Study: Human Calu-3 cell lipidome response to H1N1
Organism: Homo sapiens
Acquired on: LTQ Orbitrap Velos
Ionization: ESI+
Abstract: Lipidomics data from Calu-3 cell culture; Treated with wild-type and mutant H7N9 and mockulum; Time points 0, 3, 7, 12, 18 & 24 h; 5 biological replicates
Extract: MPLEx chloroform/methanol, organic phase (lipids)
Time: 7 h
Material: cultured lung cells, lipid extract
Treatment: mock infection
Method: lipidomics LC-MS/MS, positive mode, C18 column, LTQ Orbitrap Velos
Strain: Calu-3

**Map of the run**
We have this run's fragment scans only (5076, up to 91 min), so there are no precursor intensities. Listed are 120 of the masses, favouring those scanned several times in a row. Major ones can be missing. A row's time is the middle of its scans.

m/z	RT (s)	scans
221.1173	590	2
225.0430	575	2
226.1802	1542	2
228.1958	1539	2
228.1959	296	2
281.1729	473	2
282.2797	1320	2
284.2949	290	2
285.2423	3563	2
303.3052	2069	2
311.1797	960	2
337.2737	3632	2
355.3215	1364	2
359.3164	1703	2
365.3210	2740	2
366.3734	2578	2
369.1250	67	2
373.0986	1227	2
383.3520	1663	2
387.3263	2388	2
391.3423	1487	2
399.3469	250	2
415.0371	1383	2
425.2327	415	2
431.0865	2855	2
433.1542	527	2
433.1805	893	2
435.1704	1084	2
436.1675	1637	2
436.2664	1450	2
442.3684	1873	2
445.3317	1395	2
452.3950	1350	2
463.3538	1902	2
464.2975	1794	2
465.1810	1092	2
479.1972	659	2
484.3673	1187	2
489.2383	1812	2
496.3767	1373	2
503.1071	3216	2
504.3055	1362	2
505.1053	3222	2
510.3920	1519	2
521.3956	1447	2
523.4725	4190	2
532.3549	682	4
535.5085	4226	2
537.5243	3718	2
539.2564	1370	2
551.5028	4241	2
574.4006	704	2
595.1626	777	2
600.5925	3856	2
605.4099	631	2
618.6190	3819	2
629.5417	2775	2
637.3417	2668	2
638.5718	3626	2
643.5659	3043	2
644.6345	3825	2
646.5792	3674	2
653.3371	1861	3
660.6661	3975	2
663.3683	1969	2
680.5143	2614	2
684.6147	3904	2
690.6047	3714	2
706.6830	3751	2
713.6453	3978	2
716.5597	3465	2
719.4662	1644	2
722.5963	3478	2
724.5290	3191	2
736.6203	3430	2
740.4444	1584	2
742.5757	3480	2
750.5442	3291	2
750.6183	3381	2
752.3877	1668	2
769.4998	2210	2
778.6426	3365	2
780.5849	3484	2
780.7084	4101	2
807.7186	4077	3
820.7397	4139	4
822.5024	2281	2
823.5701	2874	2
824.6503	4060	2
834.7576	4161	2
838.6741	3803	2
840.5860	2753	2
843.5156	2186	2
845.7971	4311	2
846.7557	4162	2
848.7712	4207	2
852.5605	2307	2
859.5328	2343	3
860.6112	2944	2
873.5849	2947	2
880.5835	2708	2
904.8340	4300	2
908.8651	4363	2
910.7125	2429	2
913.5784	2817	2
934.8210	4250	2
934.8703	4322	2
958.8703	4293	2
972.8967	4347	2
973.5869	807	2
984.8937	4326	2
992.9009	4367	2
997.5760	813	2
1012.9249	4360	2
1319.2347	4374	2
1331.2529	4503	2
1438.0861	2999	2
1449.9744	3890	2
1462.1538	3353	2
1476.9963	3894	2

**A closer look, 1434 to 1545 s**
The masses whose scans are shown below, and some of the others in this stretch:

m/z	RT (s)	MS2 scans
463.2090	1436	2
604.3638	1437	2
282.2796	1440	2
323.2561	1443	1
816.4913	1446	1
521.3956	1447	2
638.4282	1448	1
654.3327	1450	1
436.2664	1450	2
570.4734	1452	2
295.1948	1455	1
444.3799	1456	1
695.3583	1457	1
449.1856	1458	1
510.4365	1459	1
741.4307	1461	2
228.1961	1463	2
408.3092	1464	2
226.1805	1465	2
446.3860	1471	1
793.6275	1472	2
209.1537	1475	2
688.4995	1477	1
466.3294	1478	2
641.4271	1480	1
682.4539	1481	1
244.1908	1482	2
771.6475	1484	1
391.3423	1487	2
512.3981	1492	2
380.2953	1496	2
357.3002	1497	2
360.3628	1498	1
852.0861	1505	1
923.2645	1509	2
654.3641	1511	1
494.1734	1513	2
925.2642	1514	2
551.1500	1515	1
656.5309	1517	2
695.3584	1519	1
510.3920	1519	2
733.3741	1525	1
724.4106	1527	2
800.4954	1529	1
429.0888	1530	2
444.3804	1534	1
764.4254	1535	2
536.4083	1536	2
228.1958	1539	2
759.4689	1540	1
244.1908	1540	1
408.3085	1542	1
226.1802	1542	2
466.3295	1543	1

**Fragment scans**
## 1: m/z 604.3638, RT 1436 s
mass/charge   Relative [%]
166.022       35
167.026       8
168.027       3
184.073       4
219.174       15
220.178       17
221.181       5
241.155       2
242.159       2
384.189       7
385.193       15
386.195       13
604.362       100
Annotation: Tentative composition C34H49N3NaO5+. The selected precursor is its M+2 isotope peak.

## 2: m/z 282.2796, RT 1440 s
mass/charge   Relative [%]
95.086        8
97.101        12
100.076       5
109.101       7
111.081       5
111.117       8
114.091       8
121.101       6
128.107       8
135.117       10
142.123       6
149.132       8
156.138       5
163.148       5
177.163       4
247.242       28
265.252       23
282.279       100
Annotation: FA 18:1 amide, C18H35NO, [M+H]+ (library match). Belongs to fatty acid amide.
Assigned peaks:
  95.086: C7H11+
  97.101: C7H13+
  100.076: C5H10NO+
  109.101: C8H13+
  111.081: C7H11O+
  111.117: C8H15+
  114.091: C6H12NO+
  121.101: C9H13+
  128.107: C7H14NO+
  135.117: C10H15+
  142.123: C8H16NO+
  149.132: C11H17+
  156.138: C9H18NO+
  247.242: C18H31+ (loss of H2O + NH3)
  265.252: C18H33O+ (loss of NH3)
  282.279: C18H36NO+ (precursor)

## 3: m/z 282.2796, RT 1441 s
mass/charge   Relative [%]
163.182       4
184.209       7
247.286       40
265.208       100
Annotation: Tentative composition C18H36NO+. Much of the strong signal is not assigned to this ion.

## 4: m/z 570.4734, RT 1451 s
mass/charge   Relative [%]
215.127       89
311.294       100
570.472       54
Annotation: Precursor ion composition C33H64NO6+; no structure assigned.
Assigned peaks:
  215.127: C11H19O4+
  311.294: C20H39O2+
  570.472: C33H64NO6+ (precursor)

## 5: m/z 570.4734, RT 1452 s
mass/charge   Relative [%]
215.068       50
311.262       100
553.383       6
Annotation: Tentative composition C33H64NO6+.

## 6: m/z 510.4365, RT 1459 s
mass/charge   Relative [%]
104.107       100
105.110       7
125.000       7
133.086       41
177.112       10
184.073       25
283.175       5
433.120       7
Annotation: Composition C27H60NO7+; not identified further.
Assigned peaks:
  283.175: C12H27O7+

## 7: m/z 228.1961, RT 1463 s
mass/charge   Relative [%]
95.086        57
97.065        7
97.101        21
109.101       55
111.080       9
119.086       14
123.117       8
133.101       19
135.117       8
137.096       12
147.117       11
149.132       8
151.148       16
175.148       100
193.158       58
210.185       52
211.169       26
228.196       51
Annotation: Composition C13H26NO2+; not identified further. Class: Fatty Acyls.
Assigned peaks:
  95.086: C7H11+
  97.065: C6H9O+
  97.101: C7H13+
  109.101: C8H13+
  111.080: C7H11O+
  119.086: C9H11+
  123.117: C9H15+
  133.101: C10H13+
  135.117: C10H15+
  147.117: C11H15+
  149.132: C11H17+
  151.148: C11H19+ (loss of C2H7NO2)
  175.148: C13H19+ (loss of 2 H2O + NH3)
  193.158: C13H21O+ (loss of H2O + NH3)
  210.185: C13H24NO+ (loss of H2O)
  211.169: C13H23O2+ (loss of NH3)
  228.196: C13H26NO2+ (precursor)

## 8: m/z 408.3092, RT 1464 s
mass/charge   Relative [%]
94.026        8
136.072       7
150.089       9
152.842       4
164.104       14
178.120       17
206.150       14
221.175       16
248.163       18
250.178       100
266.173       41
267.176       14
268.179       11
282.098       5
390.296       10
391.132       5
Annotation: Tentative composition C22H43NNaO4+.
Assigned peaks:
  94.026: C3H5NNaO+
  136.072: C6H11NNaO+
  150.089: C7H13NNaO+
  164.104: C8H15NNaO+
  178.120: C9H17NNaO+
  221.175: C11H25O4+
  248.163: C13H23NNaO2+
  250.178: C13H25NNaO2+
  266.173: C13H25NNaO3+

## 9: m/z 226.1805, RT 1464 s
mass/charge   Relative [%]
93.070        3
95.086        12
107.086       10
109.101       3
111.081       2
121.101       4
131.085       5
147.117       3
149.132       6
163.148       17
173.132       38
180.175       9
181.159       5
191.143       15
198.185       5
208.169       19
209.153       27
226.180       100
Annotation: Composition C13H24NO2+; not identified further.
Assigned peaks:
  93.070: C7H9+
  95.086: C7H11+
  107.086: C8H11+
  109.101: C8H13+
  111.081: C7H11O+
  121.101: C9H13+
  131.085: C10H11+
  147.117: C11H15+
  149.132: C11H17+ (loss of C2H7NO2)
  163.148: C12H19+ (loss of CH5NO2)
  173.132: C13H17+ (loss of 2 H2O + NH3)
  180.175: C12H22N+ (loss of CH2O2)
  181.159: C12H21O+ (loss of CH3NO)
  191.143: C13H19O+ (loss of H2O + NH3)
  198.185: C12H24NO+ (loss of CO)
  208.169: C13H22NO+ (loss of H2O)
  209.153: C13H21O2+ (loss of NH3)
  226.180: C13H24NO2+ (precursor)

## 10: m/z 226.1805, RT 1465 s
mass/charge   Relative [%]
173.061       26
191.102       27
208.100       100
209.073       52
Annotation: Tentative composition C13H24NO2+. This scan alone may not settle the call. Much of the strong signal is not assigned to this ion.

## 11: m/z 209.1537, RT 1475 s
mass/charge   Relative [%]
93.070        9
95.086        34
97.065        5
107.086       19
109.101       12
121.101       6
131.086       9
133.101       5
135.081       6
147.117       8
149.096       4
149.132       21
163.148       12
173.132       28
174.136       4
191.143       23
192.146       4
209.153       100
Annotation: Composition C13H21O2+; not identified further.
Assigned peaks:
  93.070: C7H9+
  95.086: C7H11+
  97.065: C6H9O+
  107.086: C8H11+
  109.101: C8H13+
  121.101: C9H13+ (loss of C4H8O2)
  131.086: C10H11+
  133.101: C10H13+ (loss of C3H8O2)
  135.081: C9H11O+ (loss of C4H10O)
  147.117: C11H15+ (loss of C2H6O2)
  149.096: C10H13O+ (loss of C3H8O)
  149.132: C11H17+ (loss of C2H4O2)
  163.148: C12H19+ (loss of CH2O2)
  173.132: C13H17+ (loss of 2 H2O)
  191.143: C13H19O+ (loss of H2O)
  209.153: C13H21O2+ (precursor)

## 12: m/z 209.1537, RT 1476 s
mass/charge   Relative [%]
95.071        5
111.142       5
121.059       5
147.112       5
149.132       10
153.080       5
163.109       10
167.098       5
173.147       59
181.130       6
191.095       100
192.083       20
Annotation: Composition C13H21O2+; not identified further. This scan alone may not settle the call. Much of the strong signal is not assigned to this ion.

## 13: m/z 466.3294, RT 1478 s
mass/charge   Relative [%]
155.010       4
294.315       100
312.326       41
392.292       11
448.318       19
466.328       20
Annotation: C23H49NO6P+; most likely C23H48NO6P as [M+H]+. No structure assigned. Class: Glycerophospholipids.
Assigned peaks:
  155.010: C3H8O5P+
  294.315: C20H40N+
  312.326: C20H42NO+
  392.292: C20H43NO4P+ (loss of C3H6O2)
  448.318: C23H47NO5P+ (loss of H2O)
  466.328: C23H49NO6P+ (precursor)

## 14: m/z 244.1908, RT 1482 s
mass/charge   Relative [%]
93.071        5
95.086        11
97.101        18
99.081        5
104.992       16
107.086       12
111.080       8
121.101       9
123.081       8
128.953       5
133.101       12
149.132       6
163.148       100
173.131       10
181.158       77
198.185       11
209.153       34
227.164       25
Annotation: Composition C13H26NO3+; not identified further.
Assigned peaks:
  93.071: C7H9+
  95.086: C7H11+
  97.101: C7H13+
  99.081: C6H11O+
  107.086: C8H11+
  111.080: C7H11O+
  121.101: C9H13+
  123.081: C8H11O+
  133.101: C10H13+
  163.148: C12H19+
  181.158: C12H21O+ (loss of CH5NO2)
  198.185: C12H24NO+ (loss of CH2O2)
  209.153: C13H21O2+ (loss of H2O + NH3)
  227.164: C13H23O3+ (loss of NH3)

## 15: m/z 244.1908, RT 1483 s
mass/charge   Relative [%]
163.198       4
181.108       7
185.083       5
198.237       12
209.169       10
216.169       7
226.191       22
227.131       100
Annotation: Composition C13H26NO3+; not identified further. This scan alone may not settle the call. Much of the strong signal is not assigned to this ion.

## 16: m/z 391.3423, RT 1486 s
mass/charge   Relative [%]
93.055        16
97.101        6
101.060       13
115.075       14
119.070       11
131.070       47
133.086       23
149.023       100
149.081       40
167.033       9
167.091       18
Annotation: C22H47O5+; most likely C22H46O5 as [M+H]+. No structure assigned.
Chance of each structure for C22H46O5 [M+H]+:
  CC(C)CCCC(C)CCCC(C)CCCOCC(O)COCC(O)CO: 28%
  3-(3-hexadecoxy-2-hydroxypropoxy)propane-1,2-diol, CCCCCCCCCCCCCCCCOCC(O)COCC(O)CO: 13%
  CCCCC(CC)COCC(O)COCC(O)COCC(CC)CCCC: 7%
  other: 52%
Assigned peaks:
  93.055: C3H9O3+
  97.101: C7H13+
  101.060: C5H9O2+
  115.075: C6H11O2+
  119.070: C5H11O3+
  131.070: C6H11O3+
  149.081: C6H13O4+
  167.091: C6H15O5+

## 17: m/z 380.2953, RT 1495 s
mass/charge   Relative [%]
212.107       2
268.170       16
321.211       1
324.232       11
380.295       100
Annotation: C26H38NO+; most likely C26H37NO as [M+H]+. No structure assigned.
Chance of each structure for C26H37NO [M+H]+:
  2-phenyl-N-(2,4,6-tritert-butylphenyl)acetamide, CC(C)(C)c1cc(C(C)(C)C)c(NC(=O)Cc2ccccc2)c(C(C)(C)C)c1: 22%
  Cc1ccc(C(=O)Nc2c(C(C)(C)C)cc(C(C)(C)C)cc2C(C)(C)C)cc1 (in silico): 4%
  other: 74%
Assigned peaks:
  212.107: C14H14NO+
  268.170: C18H22NO+
  324.232: C22H30NO+ (loss of C4H8)
  380.295: C26H38NO+ (precursor)

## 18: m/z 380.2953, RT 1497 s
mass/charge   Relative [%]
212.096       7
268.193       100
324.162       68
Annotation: Composition C26H38NO+; not identified further. This scan alone may not settle the call.

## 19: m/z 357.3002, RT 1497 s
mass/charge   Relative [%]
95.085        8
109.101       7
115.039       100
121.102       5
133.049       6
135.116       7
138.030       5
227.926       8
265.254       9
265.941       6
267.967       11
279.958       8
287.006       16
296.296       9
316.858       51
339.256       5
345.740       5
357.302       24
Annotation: C21H41O4+; most likely C21H40O4 as [M+H]+. No structure assigned.
Assigned peaks:
  95.085: C7H11+
  109.101: C8H13+
  115.039: C5H7O3+
  121.102: C9H13+
  133.049: C5H9O4+
  135.116: C10H15+
  265.254: C18H33O+ (loss of C3H8O3)
  357.302: C21H41O4+ (precursor)

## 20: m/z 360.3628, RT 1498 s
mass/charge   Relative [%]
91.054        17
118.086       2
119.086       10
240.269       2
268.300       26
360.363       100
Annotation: Cetalkonium, CCCCCCCCCCCCCCCC[N+](C)(C)Cc1ccccc1 or a close isomer (C25H46N, [M]+). Class: Benzene and substituted derivatives.
Chance of each structure for C25H46N [M]+:
  Cetalkonium, CCCCCCCCCCCCCCCC[N+](C)(C)Cc1ccccc1: 48%
  other: 52%
Assigned peaks:
  91.054: C7H7+
  119.086: C9H11+
  240.269: C16H34N+
  268.300: C18H38N+ (loss of C7H8)
  360.363: C25H46N+ (precursor)

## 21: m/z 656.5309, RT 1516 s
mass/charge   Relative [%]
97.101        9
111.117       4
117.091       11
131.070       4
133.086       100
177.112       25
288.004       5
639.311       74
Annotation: Tentatively CCCCCCCCCCCCCCCCOCCOCCOCCOCCOCCOCCOCCOCCOCCO or a related isomer (C34H70O10, [M+NH4]+). Class: Organooxygen compounds.
Assigned peaks:
  97.101: C7H13+
  111.117: C8H15+
  117.091: C6H13O2+
  131.070: C6H11O3+

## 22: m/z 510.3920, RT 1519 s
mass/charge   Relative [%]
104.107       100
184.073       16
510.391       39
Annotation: Probably LPC O-18:0, C26H56NO6P, as [M+H]+.
Assigned peaks:
  104.107: C5H14NO+
  184.073: C5H15NO4P+
  510.391: C26H57NO6P+ (precursor)

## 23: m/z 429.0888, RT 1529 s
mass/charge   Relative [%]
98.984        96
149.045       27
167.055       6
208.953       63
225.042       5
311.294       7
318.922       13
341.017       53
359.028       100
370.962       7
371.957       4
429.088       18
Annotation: Reads as siloxane background ion.

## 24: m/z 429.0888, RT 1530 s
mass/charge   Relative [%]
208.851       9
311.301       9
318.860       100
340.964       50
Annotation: Reads as siloxane background ion. This scan alone may not settle the call.

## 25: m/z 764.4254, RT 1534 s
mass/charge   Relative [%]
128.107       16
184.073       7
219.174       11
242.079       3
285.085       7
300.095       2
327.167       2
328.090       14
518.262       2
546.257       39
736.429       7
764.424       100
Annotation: Tentative composition C44H59N3NaO7+.
Assigned peaks:
  128.107: C7H14NO+
  219.174: C15H23O+
  242.079: C12H13NNaO3+
  285.085: C13H14N2NaO4+
  300.095: C13H15N3NaO4+
  327.167: C17H24N2NaO3+
  328.090: C14H15N3NaO5+
  518.262: C28H37N3NaO5+
  546.257: C29H37N3NaO6+
  736.429: C43H59N3NaO6+ (loss of CO)
  764.424: C44H59N3NaO7+ (precursor)

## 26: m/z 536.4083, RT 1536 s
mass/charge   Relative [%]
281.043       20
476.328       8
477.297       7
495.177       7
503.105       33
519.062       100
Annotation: Composition C28H59NO6P+; not identified further. This scan alone may not settle the call. Much of the strong signal is not assigned to this ion.

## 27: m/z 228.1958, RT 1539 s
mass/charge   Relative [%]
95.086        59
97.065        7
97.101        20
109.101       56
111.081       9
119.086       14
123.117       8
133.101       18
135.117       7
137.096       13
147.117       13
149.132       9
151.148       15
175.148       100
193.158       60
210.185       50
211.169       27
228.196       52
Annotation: Composition C13H26NO2+; not identified further. Class: Fatty Acyls.
Assigned peaks:
  95.086: C7H11+
  97.065: C6H9O+
  97.101: C7H13+
  109.101: C8H13+
  111.081: C7H11O+
  119.086: C9H11+
  123.117: C9H15+
  133.101: C10H13+
  135.117: C10H15+
  147.117: C11H15+
  149.132: C11H17+
  151.148: C11H19+ (loss of C2H7NO2)
  175.148: C13H19+ (loss of 2 H2O + NH3)
  193.158: C13H21O+ (loss of H2O + NH3)
  210.185: C13H24NO+ (loss of H2O)
  211.169: C13H23O2+ (loss of NH3)
  228.196: C13H26NO2+ (precursor)

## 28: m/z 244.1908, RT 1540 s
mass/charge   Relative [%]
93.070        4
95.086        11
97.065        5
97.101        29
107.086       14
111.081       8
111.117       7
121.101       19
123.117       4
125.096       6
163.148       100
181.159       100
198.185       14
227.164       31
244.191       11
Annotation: Composition C13H26NO3+; not identified further.
Assigned peaks:
  93.070: C7H9+
  95.086: C7H11+
  97.065: C6H9O+
  97.101: C7H13+
  107.086: C8H11+
  111.081: C7H11O+
  111.117: C8H15+
  121.101: C9H13+
  123.117: C9H15+
  125.096: C8H13O+
  163.148: C12H19+
  181.159: C12H21O+ (loss of CH5NO2)
  198.185: C12H24NO+ (loss of CH2O2)
  227.164: C13H23O3+ (loss of NH3)
  244.191: C13H26NO3+ (precursor)

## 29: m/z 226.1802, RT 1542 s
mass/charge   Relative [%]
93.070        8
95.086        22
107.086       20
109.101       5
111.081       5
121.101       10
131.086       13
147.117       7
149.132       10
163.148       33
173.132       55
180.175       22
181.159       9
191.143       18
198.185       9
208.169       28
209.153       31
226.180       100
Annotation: Composition C13H24NO2+; not identified further.
Assigned peaks:
  93.070: C7H9+
  95.086: C7H11+
  107.086: C8H11+
  109.101: C8H13+
  111.081: C7H11O+
  121.101: C9H13+
  131.086: C10H11+
  147.117: C11H15+
  149.132: C11H17+ (loss of C2H7NO2)
  163.148: C12H19+ (loss of CH5NO2)
  173.132: C13H17+ (loss of 2 H2O + NH3)
  180.175: C12H22N+ (loss of CH2O2)
  181.159: C12H21O+ (loss of CH3NO)
  191.143: C13H19O+ (loss of H2O + NH3)
  198.185: C12H24NO+ (loss of CO)
  208.169: C13H22NO+ (loss of H2O)
  209.153: C13H21O2+ (loss of NH3)
  226.180: C13H24NO2+ (precursor)

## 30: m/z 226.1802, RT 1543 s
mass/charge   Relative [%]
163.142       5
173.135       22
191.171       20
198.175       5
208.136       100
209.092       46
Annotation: Composition C13H24NO2+; not identified further. This scan alone may not settle the call. Much of the strong signal is not assigned to this ion.

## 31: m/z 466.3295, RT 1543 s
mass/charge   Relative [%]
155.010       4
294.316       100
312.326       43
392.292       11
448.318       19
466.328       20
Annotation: C23H49NO6P+; most likely C23H48NO6P as [M+H]+. No structure assigned. Class: Glycerophospholipids.
Assigned peaks:
  155.010: C3H8O5P+
  294.316: C20H40N+
  312.326: C20H42NO+
  392.292: C20H43NO4P+ (loss of C3H6O2)
  448.318: C23H47NO5P+ (loss of H2O)
  466.328: C23H49NO6P+ (precursor)

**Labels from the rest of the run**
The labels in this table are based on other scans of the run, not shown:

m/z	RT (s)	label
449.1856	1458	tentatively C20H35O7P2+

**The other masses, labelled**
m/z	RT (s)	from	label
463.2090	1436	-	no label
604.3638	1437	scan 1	perhaps an isotope peak of C34H49N3NaO5+
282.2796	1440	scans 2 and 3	putatively FA 18:1 amide, C18H35NO [M+H]+, usually a lab contaminant
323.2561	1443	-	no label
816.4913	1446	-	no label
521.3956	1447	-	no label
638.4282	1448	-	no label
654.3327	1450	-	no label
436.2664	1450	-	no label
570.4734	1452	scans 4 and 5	C33H64NO6+
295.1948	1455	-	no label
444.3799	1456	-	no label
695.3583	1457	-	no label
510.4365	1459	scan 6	C27H60NO7+
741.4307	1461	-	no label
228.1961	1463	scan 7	C13H26NO2+
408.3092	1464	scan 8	tentatively C22H43NNaO4+
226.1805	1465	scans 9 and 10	C13H24NO2+
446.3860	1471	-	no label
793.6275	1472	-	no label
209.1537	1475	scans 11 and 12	C13H21O2+
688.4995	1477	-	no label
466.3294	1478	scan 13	probably C23H48NO6P [M+H]+
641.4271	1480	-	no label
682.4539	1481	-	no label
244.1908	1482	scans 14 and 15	C13H26NO3+
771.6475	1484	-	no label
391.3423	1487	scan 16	probably C22H46O5 [M+H]+
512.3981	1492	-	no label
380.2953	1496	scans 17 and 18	probably C26H37NO [M+H]+
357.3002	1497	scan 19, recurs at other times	probably C21H40O4 [M+H]+ (perhaps background, or a peak's tail)
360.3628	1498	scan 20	Cetalkonium or an isomer, C25H46N [M]+, usually a lab contaminant
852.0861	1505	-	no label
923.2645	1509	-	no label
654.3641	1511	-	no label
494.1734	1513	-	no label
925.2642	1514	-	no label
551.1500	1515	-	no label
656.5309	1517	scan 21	tentatively CCCCCCCCCCCCCCCCOCCOCCOCCOCCOCCOCCOCCOCCOCCO or an isomer, C34H70O10 [M+NH4]+, usually a lab contaminant
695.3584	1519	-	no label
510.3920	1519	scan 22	likely LPC O-18:0, C26H56NO6P [M+H]+
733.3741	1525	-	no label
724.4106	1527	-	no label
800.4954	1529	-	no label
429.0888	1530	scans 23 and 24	probably a siloxane background ion
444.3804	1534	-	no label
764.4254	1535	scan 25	tentatively C44H59N3NaO7+
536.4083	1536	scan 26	probably C28H59NO6P+ (the spectrum may be mixed)
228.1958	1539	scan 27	C13H26NO2+
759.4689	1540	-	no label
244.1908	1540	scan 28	C13H26NO3+
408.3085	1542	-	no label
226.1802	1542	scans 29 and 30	C13H24NO2+
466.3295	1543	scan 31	probably C23H48NO6P [M+H]+